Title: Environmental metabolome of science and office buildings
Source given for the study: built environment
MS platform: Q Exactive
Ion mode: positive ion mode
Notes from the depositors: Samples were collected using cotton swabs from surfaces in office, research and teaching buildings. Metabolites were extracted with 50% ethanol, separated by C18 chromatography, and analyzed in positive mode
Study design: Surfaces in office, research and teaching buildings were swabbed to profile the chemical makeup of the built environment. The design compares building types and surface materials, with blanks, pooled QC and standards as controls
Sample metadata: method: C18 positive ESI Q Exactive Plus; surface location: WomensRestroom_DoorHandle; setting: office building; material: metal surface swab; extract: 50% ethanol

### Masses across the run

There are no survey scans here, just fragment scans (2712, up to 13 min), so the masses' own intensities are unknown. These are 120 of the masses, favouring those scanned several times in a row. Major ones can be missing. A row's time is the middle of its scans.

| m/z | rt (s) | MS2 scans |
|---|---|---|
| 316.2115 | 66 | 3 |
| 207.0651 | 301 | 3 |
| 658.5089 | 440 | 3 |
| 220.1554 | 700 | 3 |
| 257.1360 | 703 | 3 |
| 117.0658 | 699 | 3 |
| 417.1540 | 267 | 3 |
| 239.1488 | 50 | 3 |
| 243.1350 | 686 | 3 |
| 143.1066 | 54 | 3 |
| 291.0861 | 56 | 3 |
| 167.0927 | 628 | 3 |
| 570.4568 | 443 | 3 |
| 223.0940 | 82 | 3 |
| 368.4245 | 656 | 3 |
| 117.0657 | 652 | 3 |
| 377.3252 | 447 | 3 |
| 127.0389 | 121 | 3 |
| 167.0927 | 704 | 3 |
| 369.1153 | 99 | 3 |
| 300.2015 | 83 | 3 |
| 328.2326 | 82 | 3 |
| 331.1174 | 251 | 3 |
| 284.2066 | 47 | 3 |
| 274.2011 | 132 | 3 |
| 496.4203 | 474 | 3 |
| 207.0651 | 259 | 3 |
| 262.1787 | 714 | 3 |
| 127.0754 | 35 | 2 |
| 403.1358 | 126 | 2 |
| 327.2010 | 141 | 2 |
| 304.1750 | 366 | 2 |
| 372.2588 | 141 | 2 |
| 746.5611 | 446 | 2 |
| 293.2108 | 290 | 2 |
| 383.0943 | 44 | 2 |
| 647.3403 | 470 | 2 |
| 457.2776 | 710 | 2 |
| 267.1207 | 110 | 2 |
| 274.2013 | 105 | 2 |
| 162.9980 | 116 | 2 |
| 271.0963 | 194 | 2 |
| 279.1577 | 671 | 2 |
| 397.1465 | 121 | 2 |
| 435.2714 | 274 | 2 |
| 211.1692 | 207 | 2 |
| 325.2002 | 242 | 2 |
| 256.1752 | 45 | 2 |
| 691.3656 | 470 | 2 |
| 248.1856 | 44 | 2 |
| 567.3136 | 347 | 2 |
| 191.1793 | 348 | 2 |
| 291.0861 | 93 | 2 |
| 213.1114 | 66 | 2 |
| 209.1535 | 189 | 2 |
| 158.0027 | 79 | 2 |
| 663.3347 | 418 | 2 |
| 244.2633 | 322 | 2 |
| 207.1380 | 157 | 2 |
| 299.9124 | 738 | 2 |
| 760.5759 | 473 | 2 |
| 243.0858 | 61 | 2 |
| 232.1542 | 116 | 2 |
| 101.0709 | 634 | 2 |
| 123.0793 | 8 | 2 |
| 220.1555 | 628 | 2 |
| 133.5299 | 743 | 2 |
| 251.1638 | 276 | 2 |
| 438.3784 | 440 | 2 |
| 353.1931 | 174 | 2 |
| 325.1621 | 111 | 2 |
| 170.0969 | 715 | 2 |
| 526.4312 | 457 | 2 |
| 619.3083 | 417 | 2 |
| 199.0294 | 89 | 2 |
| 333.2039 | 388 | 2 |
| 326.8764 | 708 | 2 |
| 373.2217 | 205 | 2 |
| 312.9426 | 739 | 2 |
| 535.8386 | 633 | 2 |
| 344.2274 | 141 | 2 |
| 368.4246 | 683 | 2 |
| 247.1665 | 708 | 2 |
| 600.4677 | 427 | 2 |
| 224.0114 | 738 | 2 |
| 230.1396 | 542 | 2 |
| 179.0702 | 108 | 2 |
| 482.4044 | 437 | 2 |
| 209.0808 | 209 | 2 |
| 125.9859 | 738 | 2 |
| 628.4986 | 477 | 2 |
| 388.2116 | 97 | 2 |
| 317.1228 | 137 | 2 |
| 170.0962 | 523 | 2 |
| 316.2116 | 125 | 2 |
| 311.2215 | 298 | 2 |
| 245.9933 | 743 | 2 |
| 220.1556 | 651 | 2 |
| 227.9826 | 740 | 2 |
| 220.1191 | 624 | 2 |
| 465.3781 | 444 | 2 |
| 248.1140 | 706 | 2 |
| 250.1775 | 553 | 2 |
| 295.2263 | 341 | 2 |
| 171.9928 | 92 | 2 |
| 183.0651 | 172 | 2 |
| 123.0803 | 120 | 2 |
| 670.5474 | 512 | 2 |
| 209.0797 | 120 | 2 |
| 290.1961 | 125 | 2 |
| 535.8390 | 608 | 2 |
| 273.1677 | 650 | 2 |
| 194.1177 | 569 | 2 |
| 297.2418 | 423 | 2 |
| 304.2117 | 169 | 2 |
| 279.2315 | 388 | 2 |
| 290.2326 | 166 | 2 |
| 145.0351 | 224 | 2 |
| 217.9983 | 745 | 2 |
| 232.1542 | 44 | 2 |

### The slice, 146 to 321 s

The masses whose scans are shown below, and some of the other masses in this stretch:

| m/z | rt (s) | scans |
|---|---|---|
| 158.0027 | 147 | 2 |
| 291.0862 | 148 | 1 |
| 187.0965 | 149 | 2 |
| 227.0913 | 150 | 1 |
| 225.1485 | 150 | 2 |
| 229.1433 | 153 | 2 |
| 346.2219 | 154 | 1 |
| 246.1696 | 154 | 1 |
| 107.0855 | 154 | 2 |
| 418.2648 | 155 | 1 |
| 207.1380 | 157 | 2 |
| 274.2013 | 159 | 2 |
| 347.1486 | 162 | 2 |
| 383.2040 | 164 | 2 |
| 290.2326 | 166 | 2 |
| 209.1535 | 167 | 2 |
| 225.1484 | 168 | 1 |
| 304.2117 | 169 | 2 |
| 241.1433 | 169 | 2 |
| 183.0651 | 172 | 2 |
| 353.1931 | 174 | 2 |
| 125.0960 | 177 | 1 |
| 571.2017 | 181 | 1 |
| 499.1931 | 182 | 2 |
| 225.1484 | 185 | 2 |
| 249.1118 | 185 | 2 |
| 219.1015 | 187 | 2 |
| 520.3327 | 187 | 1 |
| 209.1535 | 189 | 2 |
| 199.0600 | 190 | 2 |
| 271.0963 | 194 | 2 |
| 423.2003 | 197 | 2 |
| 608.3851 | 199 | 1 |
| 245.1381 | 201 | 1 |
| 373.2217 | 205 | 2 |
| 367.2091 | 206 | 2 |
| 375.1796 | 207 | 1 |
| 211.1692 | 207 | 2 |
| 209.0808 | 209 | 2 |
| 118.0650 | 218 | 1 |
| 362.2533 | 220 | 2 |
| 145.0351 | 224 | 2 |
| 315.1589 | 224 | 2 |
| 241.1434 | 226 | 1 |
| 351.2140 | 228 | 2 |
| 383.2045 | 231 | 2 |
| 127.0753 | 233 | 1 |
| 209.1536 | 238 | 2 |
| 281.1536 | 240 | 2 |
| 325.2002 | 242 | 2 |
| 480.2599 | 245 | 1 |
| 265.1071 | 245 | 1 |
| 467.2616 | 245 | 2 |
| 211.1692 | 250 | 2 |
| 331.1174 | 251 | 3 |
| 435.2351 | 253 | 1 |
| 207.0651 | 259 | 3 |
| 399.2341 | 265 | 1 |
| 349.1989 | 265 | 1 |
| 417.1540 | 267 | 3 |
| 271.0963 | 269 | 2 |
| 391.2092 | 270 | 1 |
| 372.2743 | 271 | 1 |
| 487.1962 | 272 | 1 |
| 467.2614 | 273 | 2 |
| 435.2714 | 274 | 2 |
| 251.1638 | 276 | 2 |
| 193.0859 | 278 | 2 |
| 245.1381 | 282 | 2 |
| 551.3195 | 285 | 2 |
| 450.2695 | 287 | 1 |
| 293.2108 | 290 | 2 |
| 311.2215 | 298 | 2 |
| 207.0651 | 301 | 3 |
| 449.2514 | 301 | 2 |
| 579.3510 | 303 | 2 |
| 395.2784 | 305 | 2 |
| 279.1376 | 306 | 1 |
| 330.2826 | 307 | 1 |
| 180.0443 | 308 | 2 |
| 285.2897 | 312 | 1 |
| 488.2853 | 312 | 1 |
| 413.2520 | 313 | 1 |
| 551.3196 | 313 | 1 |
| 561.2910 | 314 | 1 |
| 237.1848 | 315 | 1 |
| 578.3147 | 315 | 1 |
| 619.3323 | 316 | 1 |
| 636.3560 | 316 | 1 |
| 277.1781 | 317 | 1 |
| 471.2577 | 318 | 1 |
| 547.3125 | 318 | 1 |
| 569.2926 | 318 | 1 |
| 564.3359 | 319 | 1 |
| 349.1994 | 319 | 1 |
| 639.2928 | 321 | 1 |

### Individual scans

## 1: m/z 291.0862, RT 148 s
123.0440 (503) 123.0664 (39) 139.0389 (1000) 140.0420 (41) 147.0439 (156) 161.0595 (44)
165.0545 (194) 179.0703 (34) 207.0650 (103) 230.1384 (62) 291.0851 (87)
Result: C15H14O6, seen as [M+H]+. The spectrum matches epicatechin, c1(C2Oc3cc(O)cc(O)c3CC2O)ccc(O)c(O)c1 (MSI level 2). Ambiguous: 3`,4,4`,5,7-Pentahydroxyflavan (Oc1cc(O)c2c(c1)OC(c1ccc(O)c(O)c1)CC2O) fits too. (Flavonoids).
Peak formulas, by exact mass: 291.0851 = C15H15O6+ precursor; 207.0650 = C11H11O4+; 179.0703 = C10H11O3+; 165.0545 = C9H9O3+; 161.0595 = C10H9O2+; 147.0439 = C9H7O2+; 139.0389 = C7H7O3+; 123.0440 = C7H7O2+

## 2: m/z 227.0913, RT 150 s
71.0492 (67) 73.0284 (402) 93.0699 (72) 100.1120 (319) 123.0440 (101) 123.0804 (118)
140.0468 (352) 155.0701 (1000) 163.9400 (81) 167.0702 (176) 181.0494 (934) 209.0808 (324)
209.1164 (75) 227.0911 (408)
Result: Likely formula C11H14O5 ([M+H]+, ion C11H15O5+). Likely class: Organooxygen compounds.
Candidates for C11H14O5 [M+H]+, with the chance of each: COc1cc(C(=O)CCO)cc(OC)c1O: 0.44; COc1cc(C(=O)CCO)cc(CO)c1O: 0.03; not listed: 0.53
Peak formulas, by exact mass: 227.0911 = C11H15O5+ precursor; 209.0808 = C11H13O4+; 181.0494 = C9H9O4+; 167.0702 = C9H11O3+; 155.0701 = C8H11O3+; 140.0468 = C7H8O3+•; 123.0804 = C8H11O+; 123.0440 = C7H7O2+; 93.0699 = C7H9+; 73.0284 = C3H5O2+; 71.0492 = C4H7O+

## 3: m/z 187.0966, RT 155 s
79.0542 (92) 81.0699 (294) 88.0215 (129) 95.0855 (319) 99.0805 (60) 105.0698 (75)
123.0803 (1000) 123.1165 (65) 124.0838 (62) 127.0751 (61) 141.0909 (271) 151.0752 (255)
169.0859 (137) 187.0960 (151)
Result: Likely formula C9H14O4 ([M+H]+, ion C9H15O4+).
Peak formulas, by exact mass: 187.0960 = C9H15O4+ precursor; 169.0859 = C9H13O3+; 151.0752 = C9H11O2+; 141.0909 = C8H13O2+; 127.0751 = C7H11O2+; 123.0803 = C8H11O+; 105.0698 = C8H9+; 99.0805 = C6H11O+; 95.0855 = C7H11+; 81.0699 = C6H9+; 79.0542 = C6H7+

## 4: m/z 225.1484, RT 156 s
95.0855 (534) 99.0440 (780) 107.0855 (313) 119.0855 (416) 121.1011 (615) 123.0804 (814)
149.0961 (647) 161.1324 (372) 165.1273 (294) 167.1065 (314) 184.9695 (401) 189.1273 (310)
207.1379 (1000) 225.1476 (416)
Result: Composition C13H21O3+; not identified further.
Peak formulas, by exact mass: 225.1476 = C13H21O3+ precursor; 207.1379 = C13H19O2+; 189.1273 = C13H17O+; 167.1065 = C10H15O2+; 165.1273 = C11H17O+; 161.1324 = C12H17+; 149.0961 = C10H13O+; 123.0804 = C8H11O+; 121.1011 = C9H13+; 119.0855 = C9H11+; 107.0855 = C8H11+; 99.0440 = C5H7O2+; 95.0855 = C7H11+

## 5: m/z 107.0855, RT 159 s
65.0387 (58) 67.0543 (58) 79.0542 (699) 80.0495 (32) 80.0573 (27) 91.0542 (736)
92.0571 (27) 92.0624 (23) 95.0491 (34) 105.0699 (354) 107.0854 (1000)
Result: Composition C8H11+; not identified further.
Peak formulas, by exact mass: 107.0854 = C8H11+ precursor; 91.0542 = C7H7+; 79.0542 = C6H7+; 67.0543 = C5H7+; 65.0387 = C5H5+

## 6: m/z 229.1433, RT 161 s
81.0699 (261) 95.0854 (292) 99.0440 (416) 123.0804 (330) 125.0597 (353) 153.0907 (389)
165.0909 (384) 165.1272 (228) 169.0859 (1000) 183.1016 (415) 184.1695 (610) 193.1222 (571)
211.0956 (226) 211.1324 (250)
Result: Likely formula C12H20O4 ([M+H]+, ion C12H21O4+).
Peak formulas, by exact mass: 211.1324 = C12H19O3+; 193.1222 = C12H17O2+; 183.1016 = C10H15O3+; 169.0859 = C9H13O3+; 165.1272 = C11H17O+; 165.0909 = C10H13O2+; 153.0907 = C9H13O2+; 125.0597 = C7H9O2+; 123.0804 = C8H11O+; 99.0440 = C5H7O2+; 95.0854 = C7H11+; 81.0699 = C6H9+

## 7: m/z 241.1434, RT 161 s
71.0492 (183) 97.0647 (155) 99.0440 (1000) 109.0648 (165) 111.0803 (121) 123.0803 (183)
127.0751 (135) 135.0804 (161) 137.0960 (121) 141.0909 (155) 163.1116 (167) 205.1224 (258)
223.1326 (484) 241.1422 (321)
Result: Composition C13H21O4+; not identified further.
Peak formulas, by exact mass: 241.1422 = C13H21O4+ precursor; 223.1326 = C13H19O3+; 205.1224 = C13H17O2+; 163.1116 = C11H15O+; 141.0909 = C8H13O2+; 137.0960 = C9H13O+; 135.0804 = C9H11O+; 127.0751 = C7H11O2+; 123.0803 = C8H11O+; 111.0803 = C7H11O+; 109.0648 = C7H9O+; 99.0440 = C5H7O2+; 97.0647 = C6H9O+; 71.0492 = C4H7O+

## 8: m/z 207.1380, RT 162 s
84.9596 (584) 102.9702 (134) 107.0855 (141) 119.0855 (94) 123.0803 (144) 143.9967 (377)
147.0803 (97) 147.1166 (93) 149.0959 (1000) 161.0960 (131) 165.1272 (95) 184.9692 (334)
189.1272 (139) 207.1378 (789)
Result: Composition C13H19O2+; not identified further.
Peak formulas, by exact mass: 207.1378 = C13H19O2+ precursor; 189.1272 = C13H17O+; 165.1272 = C11H17O+; 161.0960 = C11H13O+; 149.0959 = C10H13O+; 147.1166 = C11H15+; 147.0803 = C10H11O+; 123.0803 = C8H11O+; 119.0855 = C9H11+; 107.0855 = C8H11+

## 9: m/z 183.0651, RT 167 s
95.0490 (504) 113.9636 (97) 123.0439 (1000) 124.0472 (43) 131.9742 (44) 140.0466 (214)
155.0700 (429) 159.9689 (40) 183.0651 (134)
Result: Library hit: Syringaldehyde; C9H10O4; [M+H]+; C(=O)c1cc(OC)c(O)c(OC)c1. Compound class: Benzenoids / Phenols.
Peak formulas, by exact mass: 183.0651 = C9H11O4+ precursor; 155.0700 = C8H11O3+; 140.0466 = C7H8O3+•; 123.0439 = C7H7O2+; 95.0490 = C6H7O+

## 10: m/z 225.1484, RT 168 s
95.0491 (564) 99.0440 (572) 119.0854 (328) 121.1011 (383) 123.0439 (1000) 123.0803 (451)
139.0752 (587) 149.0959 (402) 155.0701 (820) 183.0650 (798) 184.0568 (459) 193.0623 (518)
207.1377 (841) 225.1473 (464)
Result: Composition C13H21O3+; not identified further.
Peak formulas, by exact mass: 225.1473 = C13H21O3+ precursor; 207.1377 = C13H19O2+; 155.0701 = C8H11O3+; 149.0959 = C10H13O+; 139.0752 = C8H11O2+; 123.0803 = C8H11O+; 123.0439 = C7H7O2+; 121.1011 = C9H13+; 119.0854 = C9H11+; 99.0440 = C5H7O2+; 95.0491 = C6H7O+

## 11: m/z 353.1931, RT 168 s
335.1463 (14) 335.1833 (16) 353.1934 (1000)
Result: Composition C17H30NaO6+; not identified further.
Peak formulas, by exact mass: 353.1934 = C17H30NaO6+ precursor; 335.1833 = C17H28NaO5+

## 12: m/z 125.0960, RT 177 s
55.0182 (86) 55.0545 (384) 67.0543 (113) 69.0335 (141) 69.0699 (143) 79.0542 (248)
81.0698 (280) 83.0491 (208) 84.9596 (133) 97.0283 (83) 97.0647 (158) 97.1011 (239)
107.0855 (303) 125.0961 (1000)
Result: Composition C8H13O+; not identified further.
Peak formulas, by exact mass: 125.0961 = C8H13O+ precursor; 107.0855 = C8H11+; 97.1011 = C7H13+; 97.0647 = C6H9O+; 83.0491 = C5H7O+; 81.0698 = C6H9+; 79.0542 = C6H7+; 69.0699 = C5H9+; 69.0335 = C4H5O+; 67.0543 = C5H7+; 55.0545 = C4H7+; 55.0182 = C3H3O+

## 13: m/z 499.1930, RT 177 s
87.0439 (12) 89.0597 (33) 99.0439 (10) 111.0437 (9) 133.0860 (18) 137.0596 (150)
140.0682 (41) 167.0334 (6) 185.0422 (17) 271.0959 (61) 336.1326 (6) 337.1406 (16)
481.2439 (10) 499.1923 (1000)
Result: Likely formula C25H32O9 ([M+Na]+, ion C25H32NaO9+).
Peak formulas, by exact mass: 499.1923 = C25H32NaO9+ precursor; 337.1406 = C19H22NaO4+; 271.0959 = C16H15O4+; 185.0422 = C6H10NaO5+; 137.0596 = C8H9O2+; 133.0860 = C6H13O3+; 111.0437 = C6H7O2+; 99.0439 = C5H7O2+; 89.0597 = C4H9O2+; 87.0439 = C4H7O2+

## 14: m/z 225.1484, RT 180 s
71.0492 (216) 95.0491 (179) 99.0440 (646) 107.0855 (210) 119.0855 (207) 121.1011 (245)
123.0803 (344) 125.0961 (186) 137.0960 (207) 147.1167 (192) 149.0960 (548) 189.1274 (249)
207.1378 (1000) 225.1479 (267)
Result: Likely formula C13H20O3 ([M+H]+, ion C13H21O3+).
Peak formulas, by exact mass: 225.1479 = C13H21O3+ precursor; 207.1378 = C13H19O2+; 189.1274 = C13H17O+; 149.0960 = C10H13O+; 147.1167 = C11H15+; 137.0960 = C9H13O+; 125.0961 = C8H13O+; 123.0803 = C8H11O+; 121.1011 = C9H13+; 119.0855 = C9H11+; 107.0855 = C8H11+; 99.0440 = C5H7O2+; 95.0491 = C6H7O+; 71.0492 = C4H7O+

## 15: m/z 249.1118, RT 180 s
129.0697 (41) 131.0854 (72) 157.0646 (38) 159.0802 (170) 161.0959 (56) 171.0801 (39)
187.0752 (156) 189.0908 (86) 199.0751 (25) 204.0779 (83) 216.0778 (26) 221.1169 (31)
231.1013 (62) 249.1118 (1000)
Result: Composition C14H17O4+; not identified further.
Peak formulas, by exact mass: 249.1118 = C14H17O4+ precursor; 231.1013 = C14H15O3+; 221.1169 = C13H17O3+; 216.0778 = C13H12O3+•; 204.0779 = C12H12O3+•; 199.0751 = C13H11O2+; 189.0908 = C12H13O2+; 187.0752 = C12H11O2+; 171.0801 = C12H11O+; 161.0959 = C11H13O+; 159.0802 = C11H11O+; 157.0646 = C11H9O+; 131.0854 = C10H11+; 129.0697 = C10H9+

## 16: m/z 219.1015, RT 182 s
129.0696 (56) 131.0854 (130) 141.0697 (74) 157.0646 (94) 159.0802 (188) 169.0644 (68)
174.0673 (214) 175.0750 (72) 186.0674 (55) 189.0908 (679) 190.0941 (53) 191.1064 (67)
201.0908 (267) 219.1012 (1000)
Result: Composition C13H15O3+; not identified further.
Peak formulas, by exact mass: 219.1012 = C13H15O3+ precursor; 201.0908 = C13H13O2+; 191.1064 = C12H15O2+; 189.0908 = C12H13O2+; 175.0750 = C11H11O2+; 174.0673 = C11H10O2+•; 169.0644 = C12H9O+; 159.0802 = C11H11O+; 157.0646 = C11H9O+; 141.0697 = C11H9+; 131.0854 = C10H11+; 129.0696 = C10H9+

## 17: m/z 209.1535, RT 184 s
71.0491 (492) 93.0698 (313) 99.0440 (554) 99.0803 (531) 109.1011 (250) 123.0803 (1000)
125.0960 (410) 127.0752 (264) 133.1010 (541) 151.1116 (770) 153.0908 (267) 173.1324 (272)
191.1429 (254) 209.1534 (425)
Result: Composition C13H21O2+; not identified further.
Peak formulas, by exact mass: 209.1534 = C13H21O2+ precursor; 191.1429 = C13H19O+; 173.1324 = C13H17+; 153.0908 = C9H13O2+; 151.1116 = C10H15O+; 133.1010 = C10H13+; 127.0752 = C7H11O2+; 125.0960 = C8H13O+; 123.0803 = C8H11O+; 109.1011 = C8H13+; 99.0803 = C6H11O+; 99.0440 = C5H7O2+; 93.0698 = C7H9+; 71.0491 = C4H7O+

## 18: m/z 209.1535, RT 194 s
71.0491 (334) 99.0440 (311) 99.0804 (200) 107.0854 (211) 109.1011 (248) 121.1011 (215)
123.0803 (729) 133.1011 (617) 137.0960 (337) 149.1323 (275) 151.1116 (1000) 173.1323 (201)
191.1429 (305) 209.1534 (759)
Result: Composition C13H21O2+; not identified further.
Peak formulas, by exact mass: 209.1534 = C13H21O2+ precursor; 191.1429 = C13H19O+; 173.1323 = C13H17+; 151.1116 = C10H15O+; 149.1323 = C11H17+; 137.0960 = C9H13O+; 133.1011 = C10H13+; 123.0803 = C8H11O+; 121.1011 = C9H13+; 109.1011 = C8H13+; 107.0854 = C8H11+; 99.0804 = C6H11O+; 99.0440 = C5H7O2+; 71.0491 = C4H7O+

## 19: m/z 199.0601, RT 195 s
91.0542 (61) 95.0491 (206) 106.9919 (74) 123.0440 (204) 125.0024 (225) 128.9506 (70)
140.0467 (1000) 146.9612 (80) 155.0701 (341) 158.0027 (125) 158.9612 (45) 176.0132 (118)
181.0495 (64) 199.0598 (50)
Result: Likely formula C9H10O5 ([M+H]+, ion C9H11O5+). Likely class: Benzene and substituted derivatives.
Peak formulas, by exact mass: 199.0598 = C9H11O5+ precursor; 181.0495 = C9H9O4+; 155.0701 = C8H11O3+; 140.0467 = C7H8O3+•; 123.0440 = C7H7O2+; 95.0491 = C6H7O+; 91.0542 = C7H7+

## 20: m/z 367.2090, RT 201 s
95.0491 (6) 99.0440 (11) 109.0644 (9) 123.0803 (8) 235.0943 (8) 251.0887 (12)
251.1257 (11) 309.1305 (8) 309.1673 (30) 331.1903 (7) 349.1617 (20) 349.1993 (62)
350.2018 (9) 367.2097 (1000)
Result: Likely formula C18H32O6 ([M+Na]+, ion C18H32NaO6+).
Peak formulas, by exact mass: 367.2097 = C18H32NaO6+ precursor; 349.1993 = C18H30NaO5+; 309.1673 = C15H26NaO5+; 309.1305 = C14H22NaO6+; 251.1257 = C12H20NaO4+; 251.0887 = C11H16NaO5+; 235.0943 = C11H16NaO4+; 123.0803 = C8H11O+; 109.0644 = C7H9O+; 99.0440 = C5H7O2+; 95.0491 = C6H7O+

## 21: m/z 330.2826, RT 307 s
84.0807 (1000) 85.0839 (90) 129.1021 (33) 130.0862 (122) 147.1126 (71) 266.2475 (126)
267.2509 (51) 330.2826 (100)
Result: Tentative composition C18H37N2O3+. What was isolated is the M+1 isotope of that ion.

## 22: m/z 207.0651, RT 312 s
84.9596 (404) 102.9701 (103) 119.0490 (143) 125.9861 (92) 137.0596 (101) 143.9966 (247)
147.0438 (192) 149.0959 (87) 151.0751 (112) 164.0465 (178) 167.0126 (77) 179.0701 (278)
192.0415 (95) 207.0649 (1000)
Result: Tentative composition C11H11O4+.
Peak formulas, by exact mass: 207.0649 = C11H11O4+ precursor; 192.0415 = C10H8O4+•; 179.0701 = C10H11O3+; 164.0465 = C9H8O3+•; 151.0751 = C9H11O2+; 147.0438 = C9H7O2+; 137.0596 = C8H9O2+; 119.0490 = C8H7O+

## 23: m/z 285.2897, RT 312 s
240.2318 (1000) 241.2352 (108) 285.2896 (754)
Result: Likely N-[3-(Dimethylamino)propyl]dodecanamide, CCCCCCCCCCCC(=O)NCCCN(C)C or a close isomer (C17H36N2O, [M+H]+). Likely class: Fatty Acyls.
Peak formulas, by exact mass: 285.2896 = C17H37N2O+ precursor; 240.2318 = C15H30NO+

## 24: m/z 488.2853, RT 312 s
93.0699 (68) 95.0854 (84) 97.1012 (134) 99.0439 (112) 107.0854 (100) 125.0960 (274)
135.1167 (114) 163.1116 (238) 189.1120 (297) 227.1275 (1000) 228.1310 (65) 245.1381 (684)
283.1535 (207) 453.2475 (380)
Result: Neutral losses: H2O + NH3 to 453.2475. Tentative formulas, best first: C24H42NO9+ 0.85. Top candidate: [M+NH4]+ of C24H38O9. Under C24H42NO9+: assigned product ions: 453.2475 C24H37O8+, 283.1535 C15H23O5+, 245.1381 C12H21O5+, 227.1275 C12H19O4+, 189.1120 C9H17O4+, 163.1116 C11H15O+, 135.1167 C10H15+, 125.0960 C8H13O+, 107.0854 C8H11+, 99.0439 C5H7O2+, 97.1012 C7H13+, 95.0854 C7H11+, 93.0699 C7H9+.

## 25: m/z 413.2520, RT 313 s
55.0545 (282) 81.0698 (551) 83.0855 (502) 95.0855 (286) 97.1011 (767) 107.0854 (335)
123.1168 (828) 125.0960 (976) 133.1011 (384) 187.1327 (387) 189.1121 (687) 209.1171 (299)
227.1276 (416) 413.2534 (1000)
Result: Tentative composition C22H37O7+.
Peak formulas, by exact mass: 413.2534 = C22H37O7+ precursor; 227.1276 = C12H19O4+; 209.1171 = C12H17O3+; 189.1121 = C9H17O4+; 187.1327 = C10H19O3+; 133.1011 = C10H13+; 125.0960 = C8H13O+; 123.1168 = C9H15+; 107.0854 = C8H11+; 97.1011 = C7H13+; 95.0855 = C7H11+; 83.0855 = C6H11+; 81.0698 = C6H9+; 55.0545 = C4H7+

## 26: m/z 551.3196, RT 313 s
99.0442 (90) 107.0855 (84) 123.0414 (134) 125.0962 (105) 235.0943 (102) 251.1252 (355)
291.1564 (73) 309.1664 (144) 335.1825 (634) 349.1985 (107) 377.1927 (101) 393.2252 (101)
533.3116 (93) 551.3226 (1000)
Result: Fragments with one fitting formula: 125.0962 C8H13O+, 107.0855 C8H11+, 99.0442 C5H7O2+.

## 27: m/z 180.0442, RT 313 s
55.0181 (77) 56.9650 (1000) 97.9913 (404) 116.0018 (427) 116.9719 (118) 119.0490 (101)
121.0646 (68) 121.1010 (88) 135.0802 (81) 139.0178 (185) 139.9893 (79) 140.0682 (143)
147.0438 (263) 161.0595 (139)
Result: Fragments with one fitting formula: 55.0181 C3H3O+.

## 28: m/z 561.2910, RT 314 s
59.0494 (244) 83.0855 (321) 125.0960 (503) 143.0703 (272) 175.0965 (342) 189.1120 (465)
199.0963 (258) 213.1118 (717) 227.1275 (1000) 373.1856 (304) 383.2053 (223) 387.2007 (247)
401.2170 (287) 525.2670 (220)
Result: Tentative composition C27H45O12+.
Peak formulas, by exact mass: 401.2170 = C20H33O8+; 387.2007 = C19H31O8+; 383.2053 = C20H31O7+; 373.1856 = C18H29O8+; 227.1275 = C12H19O4+; 213.1118 = C11H17O4+; 199.0963 = C10H15O4+; 189.1120 = C9H17O4+; 175.0965 = C8H15O4+; 143.0703 = C7H11O3+; 125.0960 = C8H13O+; 83.0855 = C6H11+; 59.0494 = C3H7O+

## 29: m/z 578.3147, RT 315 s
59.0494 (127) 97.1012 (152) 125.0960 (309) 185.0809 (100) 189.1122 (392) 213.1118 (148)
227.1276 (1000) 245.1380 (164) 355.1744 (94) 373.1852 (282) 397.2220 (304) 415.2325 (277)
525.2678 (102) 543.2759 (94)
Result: Tentative composition C27H48NO12+.
Peak formulas, by exact mass: 525.2678 = C27H41O10+; 415.2325 = C21H35O8+; 397.2220 = C21H33O7+; 373.1852 = C18H29O8+; 355.1744 = C18H27O7+; 245.1380 = C12H21O5+; 227.1276 = C12H19O4+; 213.1118 = C11H17O4+; 189.1122 = C9H17O4+; 185.0809 = C9H13O4+; 125.0960 = C8H13O+; 97.1012 = C7H13+; 59.0494 = C3H7O+

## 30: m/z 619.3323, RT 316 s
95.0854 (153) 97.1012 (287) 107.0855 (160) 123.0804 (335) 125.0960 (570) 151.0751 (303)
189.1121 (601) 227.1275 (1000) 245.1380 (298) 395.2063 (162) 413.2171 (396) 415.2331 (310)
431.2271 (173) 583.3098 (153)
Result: Tentative composition C30H51O13+.
Peak formulas, by exact mass: 583.3098 = C30H47O11+; 431.2271 = C21H35O9+; 415.2331 = C21H35O8+; 413.2171 = C21H33O8+; 395.2063 = C21H31O7+; 245.1380 = C12H21O5+; 227.1275 = C12H19O4+; 189.1121 = C9H17O4+; 151.0751 = C9H11O2+; 125.0960 = C8H13O+; 123.0804 = C8H11O+; 107.0855 = C8H11+; 97.1012 = C7H13+; 95.0854 = C7H11+

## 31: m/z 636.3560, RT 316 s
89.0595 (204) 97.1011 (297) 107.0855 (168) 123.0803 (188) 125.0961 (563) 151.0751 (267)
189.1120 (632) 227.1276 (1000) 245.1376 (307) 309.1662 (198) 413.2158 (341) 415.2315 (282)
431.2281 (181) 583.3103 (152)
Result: Likely formula C30H50O13 ([M+NH4]+, ion C30H54NO13+).
Peak formulas, by exact mass: 583.3103 = C30H47O11+; 431.2281 = C21H35O9+; 415.2315 = C21H35O8+; 413.2158 = C21H33O8+; 245.1376 = C12H21O5+; 227.1276 = C12H19O4+; 189.1120 = C9H17O4+; 151.0751 = C9H11O2+; 125.0961 = C8H13O+; 123.0803 = C8H11O+; 107.0855 = C8H11+; 97.1011 = C7H13+; 89.0595 = C4H9O2+

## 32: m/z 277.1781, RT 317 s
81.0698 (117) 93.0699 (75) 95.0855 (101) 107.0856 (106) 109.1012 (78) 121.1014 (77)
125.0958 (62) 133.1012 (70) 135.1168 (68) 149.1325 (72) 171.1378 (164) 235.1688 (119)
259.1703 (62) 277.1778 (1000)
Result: Fragments with one fitting formula: 171.1378 C10H19O2+, 149.1325 C11H17+, 135.1168 C10H15+, 133.1012 C10H13+, 125.0958 C8H13O+, 121.1014 C9H13+, 109.1012 C8H13+, 107.0856 C8H11+, 95.0855 C7H11+, 93.0699 C7H9+, 81.0698 C6H9+.

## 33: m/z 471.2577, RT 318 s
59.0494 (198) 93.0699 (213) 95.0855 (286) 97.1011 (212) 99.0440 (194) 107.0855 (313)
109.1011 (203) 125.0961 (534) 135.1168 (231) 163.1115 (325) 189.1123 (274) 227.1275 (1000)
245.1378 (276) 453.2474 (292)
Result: Likely formula C24H38O9 ([M+H]+, ion C24H39O9+).
Peak formulas, by exact mass: 453.2474 = C24H37O8+; 245.1378 = C12H21O5+; 227.1275 = C12H19O4+; 189.1123 = C9H17O4+; 163.1115 = C11H15O+; 135.1168 = C10H15+; 125.0961 = C8H13O+; 109.1011 = C8H13+; 107.0855 = C8H11+; 99.0440 = C5H7O2+; 97.1011 = C7H13+; 95.0855 = C7H11+; 93.0699 = C7H9+; 59.0494 = C3H7O+

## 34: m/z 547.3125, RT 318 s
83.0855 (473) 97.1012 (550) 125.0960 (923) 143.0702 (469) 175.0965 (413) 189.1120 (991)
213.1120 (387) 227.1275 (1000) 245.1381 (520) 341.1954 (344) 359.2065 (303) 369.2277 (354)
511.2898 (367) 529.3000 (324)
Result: Tentative composition C27H47O11+.
Peak formulas, by exact mass: 529.3000 = C27H45O10+; 511.2898 = C27H43O9+; 369.2277 = C20H33O6+; 359.2065 = C18H31O7+; 341.1954 = C18H29O6+; 245.1381 = C12H21O5+; 227.1275 = C12H19O4+; 213.1120 = C11H17O4+; 189.1120 = C9H17O4+; 175.0965 = C8H15O4+; 143.0702 = C7H11O3+; 125.0960 = C8H13O+; 97.1012 = C7H13+; 83.0855 = C6H11+

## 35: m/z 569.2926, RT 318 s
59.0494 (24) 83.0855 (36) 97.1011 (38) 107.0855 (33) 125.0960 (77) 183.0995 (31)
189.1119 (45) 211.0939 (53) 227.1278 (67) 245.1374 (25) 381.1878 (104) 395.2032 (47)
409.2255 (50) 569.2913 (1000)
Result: Tentative composition C27H46NaO11+.
Peak formulas, by exact mass: 569.2913 = C27H46NaO11+ precursor; 395.2032 = C19H32NaO7+; 381.1878 = C18H30NaO7+; 245.1374 = C12H21O5+; 227.1278 = C12H19O4+; 211.0939 = C9H16NaO4+; 189.1119 = C9H17O4+; 183.0995 = C8H16NaO3+; 125.0960 = C8H13O+; 107.0855 = C8H11+; 97.1011 = C7H13+; 83.0855 = C6H11+; 59.0494 = C3H7O+

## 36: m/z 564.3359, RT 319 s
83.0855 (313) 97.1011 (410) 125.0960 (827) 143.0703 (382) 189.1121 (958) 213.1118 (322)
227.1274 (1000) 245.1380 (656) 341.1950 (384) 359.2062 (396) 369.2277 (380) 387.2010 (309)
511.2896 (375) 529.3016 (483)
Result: Tentative composition C27H50NO11+.
Peak formulas, by exact mass: 529.3016 = C27H45O10+; 511.2896 = C27H43O9+; 387.2010 = C19H31O8+; 369.2277 = C20H33O6+; 359.2062 = C18H31O7+; 341.1950 = C18H29O6+; 245.1380 = C12H21O5+; 227.1274 = C12H19O4+; 213.1118 = C11H17O4+; 189.1121 = C9H17O4+; 143.0703 = C7H11O3+; 125.0960 = C8H13O+; 97.1011 = C7H13+; 83.0855 = C6H11+

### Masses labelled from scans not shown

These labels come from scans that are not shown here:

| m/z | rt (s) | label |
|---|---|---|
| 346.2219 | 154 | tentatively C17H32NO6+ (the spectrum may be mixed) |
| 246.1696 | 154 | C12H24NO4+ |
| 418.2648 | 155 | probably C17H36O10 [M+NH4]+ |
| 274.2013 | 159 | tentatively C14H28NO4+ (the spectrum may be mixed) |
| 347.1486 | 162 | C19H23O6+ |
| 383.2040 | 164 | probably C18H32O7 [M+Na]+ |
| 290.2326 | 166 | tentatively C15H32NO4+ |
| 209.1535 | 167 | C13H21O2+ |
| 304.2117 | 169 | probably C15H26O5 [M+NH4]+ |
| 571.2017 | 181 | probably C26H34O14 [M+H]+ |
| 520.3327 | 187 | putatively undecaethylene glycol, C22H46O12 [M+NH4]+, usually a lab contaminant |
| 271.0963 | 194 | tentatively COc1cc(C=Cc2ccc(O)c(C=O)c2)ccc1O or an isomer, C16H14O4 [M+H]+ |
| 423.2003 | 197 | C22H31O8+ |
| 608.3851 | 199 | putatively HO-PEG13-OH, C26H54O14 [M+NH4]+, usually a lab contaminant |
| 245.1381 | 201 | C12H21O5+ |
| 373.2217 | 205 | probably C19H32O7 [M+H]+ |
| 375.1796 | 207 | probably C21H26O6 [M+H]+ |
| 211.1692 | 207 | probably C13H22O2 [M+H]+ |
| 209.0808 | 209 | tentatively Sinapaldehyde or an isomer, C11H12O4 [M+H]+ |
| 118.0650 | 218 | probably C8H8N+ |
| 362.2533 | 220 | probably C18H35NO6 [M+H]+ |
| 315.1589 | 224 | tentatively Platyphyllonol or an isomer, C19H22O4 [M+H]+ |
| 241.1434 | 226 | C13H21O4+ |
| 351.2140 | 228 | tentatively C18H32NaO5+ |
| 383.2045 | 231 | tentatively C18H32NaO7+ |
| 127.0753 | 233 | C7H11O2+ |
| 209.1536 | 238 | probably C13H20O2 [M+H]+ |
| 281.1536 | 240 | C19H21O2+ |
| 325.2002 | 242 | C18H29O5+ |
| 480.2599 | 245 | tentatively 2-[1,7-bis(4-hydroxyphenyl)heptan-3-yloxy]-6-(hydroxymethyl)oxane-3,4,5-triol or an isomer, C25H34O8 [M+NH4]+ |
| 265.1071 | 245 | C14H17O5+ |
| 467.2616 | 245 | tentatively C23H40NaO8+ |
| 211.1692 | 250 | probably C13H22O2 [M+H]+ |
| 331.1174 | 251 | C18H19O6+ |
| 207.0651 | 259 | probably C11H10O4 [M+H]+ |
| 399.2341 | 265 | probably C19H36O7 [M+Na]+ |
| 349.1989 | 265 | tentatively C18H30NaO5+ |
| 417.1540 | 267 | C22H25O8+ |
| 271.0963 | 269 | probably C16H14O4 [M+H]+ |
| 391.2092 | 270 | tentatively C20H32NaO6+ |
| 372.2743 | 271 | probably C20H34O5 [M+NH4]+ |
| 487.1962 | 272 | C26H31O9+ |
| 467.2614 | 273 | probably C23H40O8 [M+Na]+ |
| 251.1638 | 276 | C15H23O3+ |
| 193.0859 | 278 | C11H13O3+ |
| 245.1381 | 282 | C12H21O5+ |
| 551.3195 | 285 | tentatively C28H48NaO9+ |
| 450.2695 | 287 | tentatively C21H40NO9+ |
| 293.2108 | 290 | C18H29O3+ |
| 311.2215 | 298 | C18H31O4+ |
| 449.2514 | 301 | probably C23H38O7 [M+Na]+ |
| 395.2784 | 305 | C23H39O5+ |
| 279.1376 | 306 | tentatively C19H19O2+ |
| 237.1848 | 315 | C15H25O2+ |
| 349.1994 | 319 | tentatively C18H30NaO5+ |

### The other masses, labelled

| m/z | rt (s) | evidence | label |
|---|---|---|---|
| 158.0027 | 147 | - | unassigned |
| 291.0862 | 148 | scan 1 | putatively epicatechin or an isomer, C15H14O6 [M+H]+ |
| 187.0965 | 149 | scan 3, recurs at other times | probably C9H14O4 [M+H]+ (perhaps background, or a peak's tail) |
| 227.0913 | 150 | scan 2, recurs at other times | probably C11H14O5 [M+H]+ (perhaps background, or a peak's tail) |
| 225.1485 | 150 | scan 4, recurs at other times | C13H21O3+ (perhaps background, or a peak's tail) |
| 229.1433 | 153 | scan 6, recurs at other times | probably C12H20O4 [M+H]+ (perhaps background, or a peak's tail) |
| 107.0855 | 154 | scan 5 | C8H11+ |
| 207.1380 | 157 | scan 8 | C13H19O2+ |
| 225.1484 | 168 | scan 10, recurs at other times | C13H21O3+ (perhaps background, or a peak's tail) |
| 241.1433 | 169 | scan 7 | C13H21O4+ |
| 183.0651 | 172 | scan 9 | putatively Syringaldehyde, C9H10O4 [M+H]+ |
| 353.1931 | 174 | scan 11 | C17H30NaO6+ |
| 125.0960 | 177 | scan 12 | C8H13O+ |
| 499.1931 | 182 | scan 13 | probably C25H32O9 [M+Na]+ |
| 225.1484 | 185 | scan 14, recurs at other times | probably C13H20O3 [M+H]+ (perhaps background, or a peak's tail) |
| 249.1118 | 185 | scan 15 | C14H17O4+ |
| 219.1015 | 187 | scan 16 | C13H15O3+ |
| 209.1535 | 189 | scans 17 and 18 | C13H21O2+ |
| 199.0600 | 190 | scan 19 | probably C9H10O5 [M+H]+ |
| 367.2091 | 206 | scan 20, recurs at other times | probably C18H32O6 [M+Na]+ (perhaps background, or a peak's tail) |
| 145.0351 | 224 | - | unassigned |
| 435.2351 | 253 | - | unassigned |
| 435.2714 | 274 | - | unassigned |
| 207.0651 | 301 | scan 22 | tentatively C11H11O4+ |
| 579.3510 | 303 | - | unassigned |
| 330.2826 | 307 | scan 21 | perhaps an isotope peak of C18H37N2O3+ |
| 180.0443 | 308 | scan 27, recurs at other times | unassigned (perhaps background, or a peak's tail) |
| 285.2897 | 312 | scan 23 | likely N-[3-(Dimethylamino)propyl]dodecanamide or an isomer, C17H36N2O [M+H]+, usually a lab contaminant |
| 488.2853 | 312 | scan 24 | unassigned |
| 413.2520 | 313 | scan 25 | tentatively C22H37O7+ |
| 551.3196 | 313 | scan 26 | unassigned |
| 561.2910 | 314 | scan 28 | tentatively C27H45O12+ |
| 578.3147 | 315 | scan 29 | tentatively C27H48NO12+ |
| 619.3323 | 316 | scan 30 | tentatively C30H51O13+ |
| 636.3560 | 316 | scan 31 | probably C30H50O13 [M+NH4]+ |
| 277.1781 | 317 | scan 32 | unassigned |
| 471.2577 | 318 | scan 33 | probably C24H38O9 [M+H]+ |
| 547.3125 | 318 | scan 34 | tentatively C27H47O11+ |
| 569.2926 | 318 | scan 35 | tentatively C27H46NaO11+ |
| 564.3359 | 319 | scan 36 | tentatively C27H50NO11+ |
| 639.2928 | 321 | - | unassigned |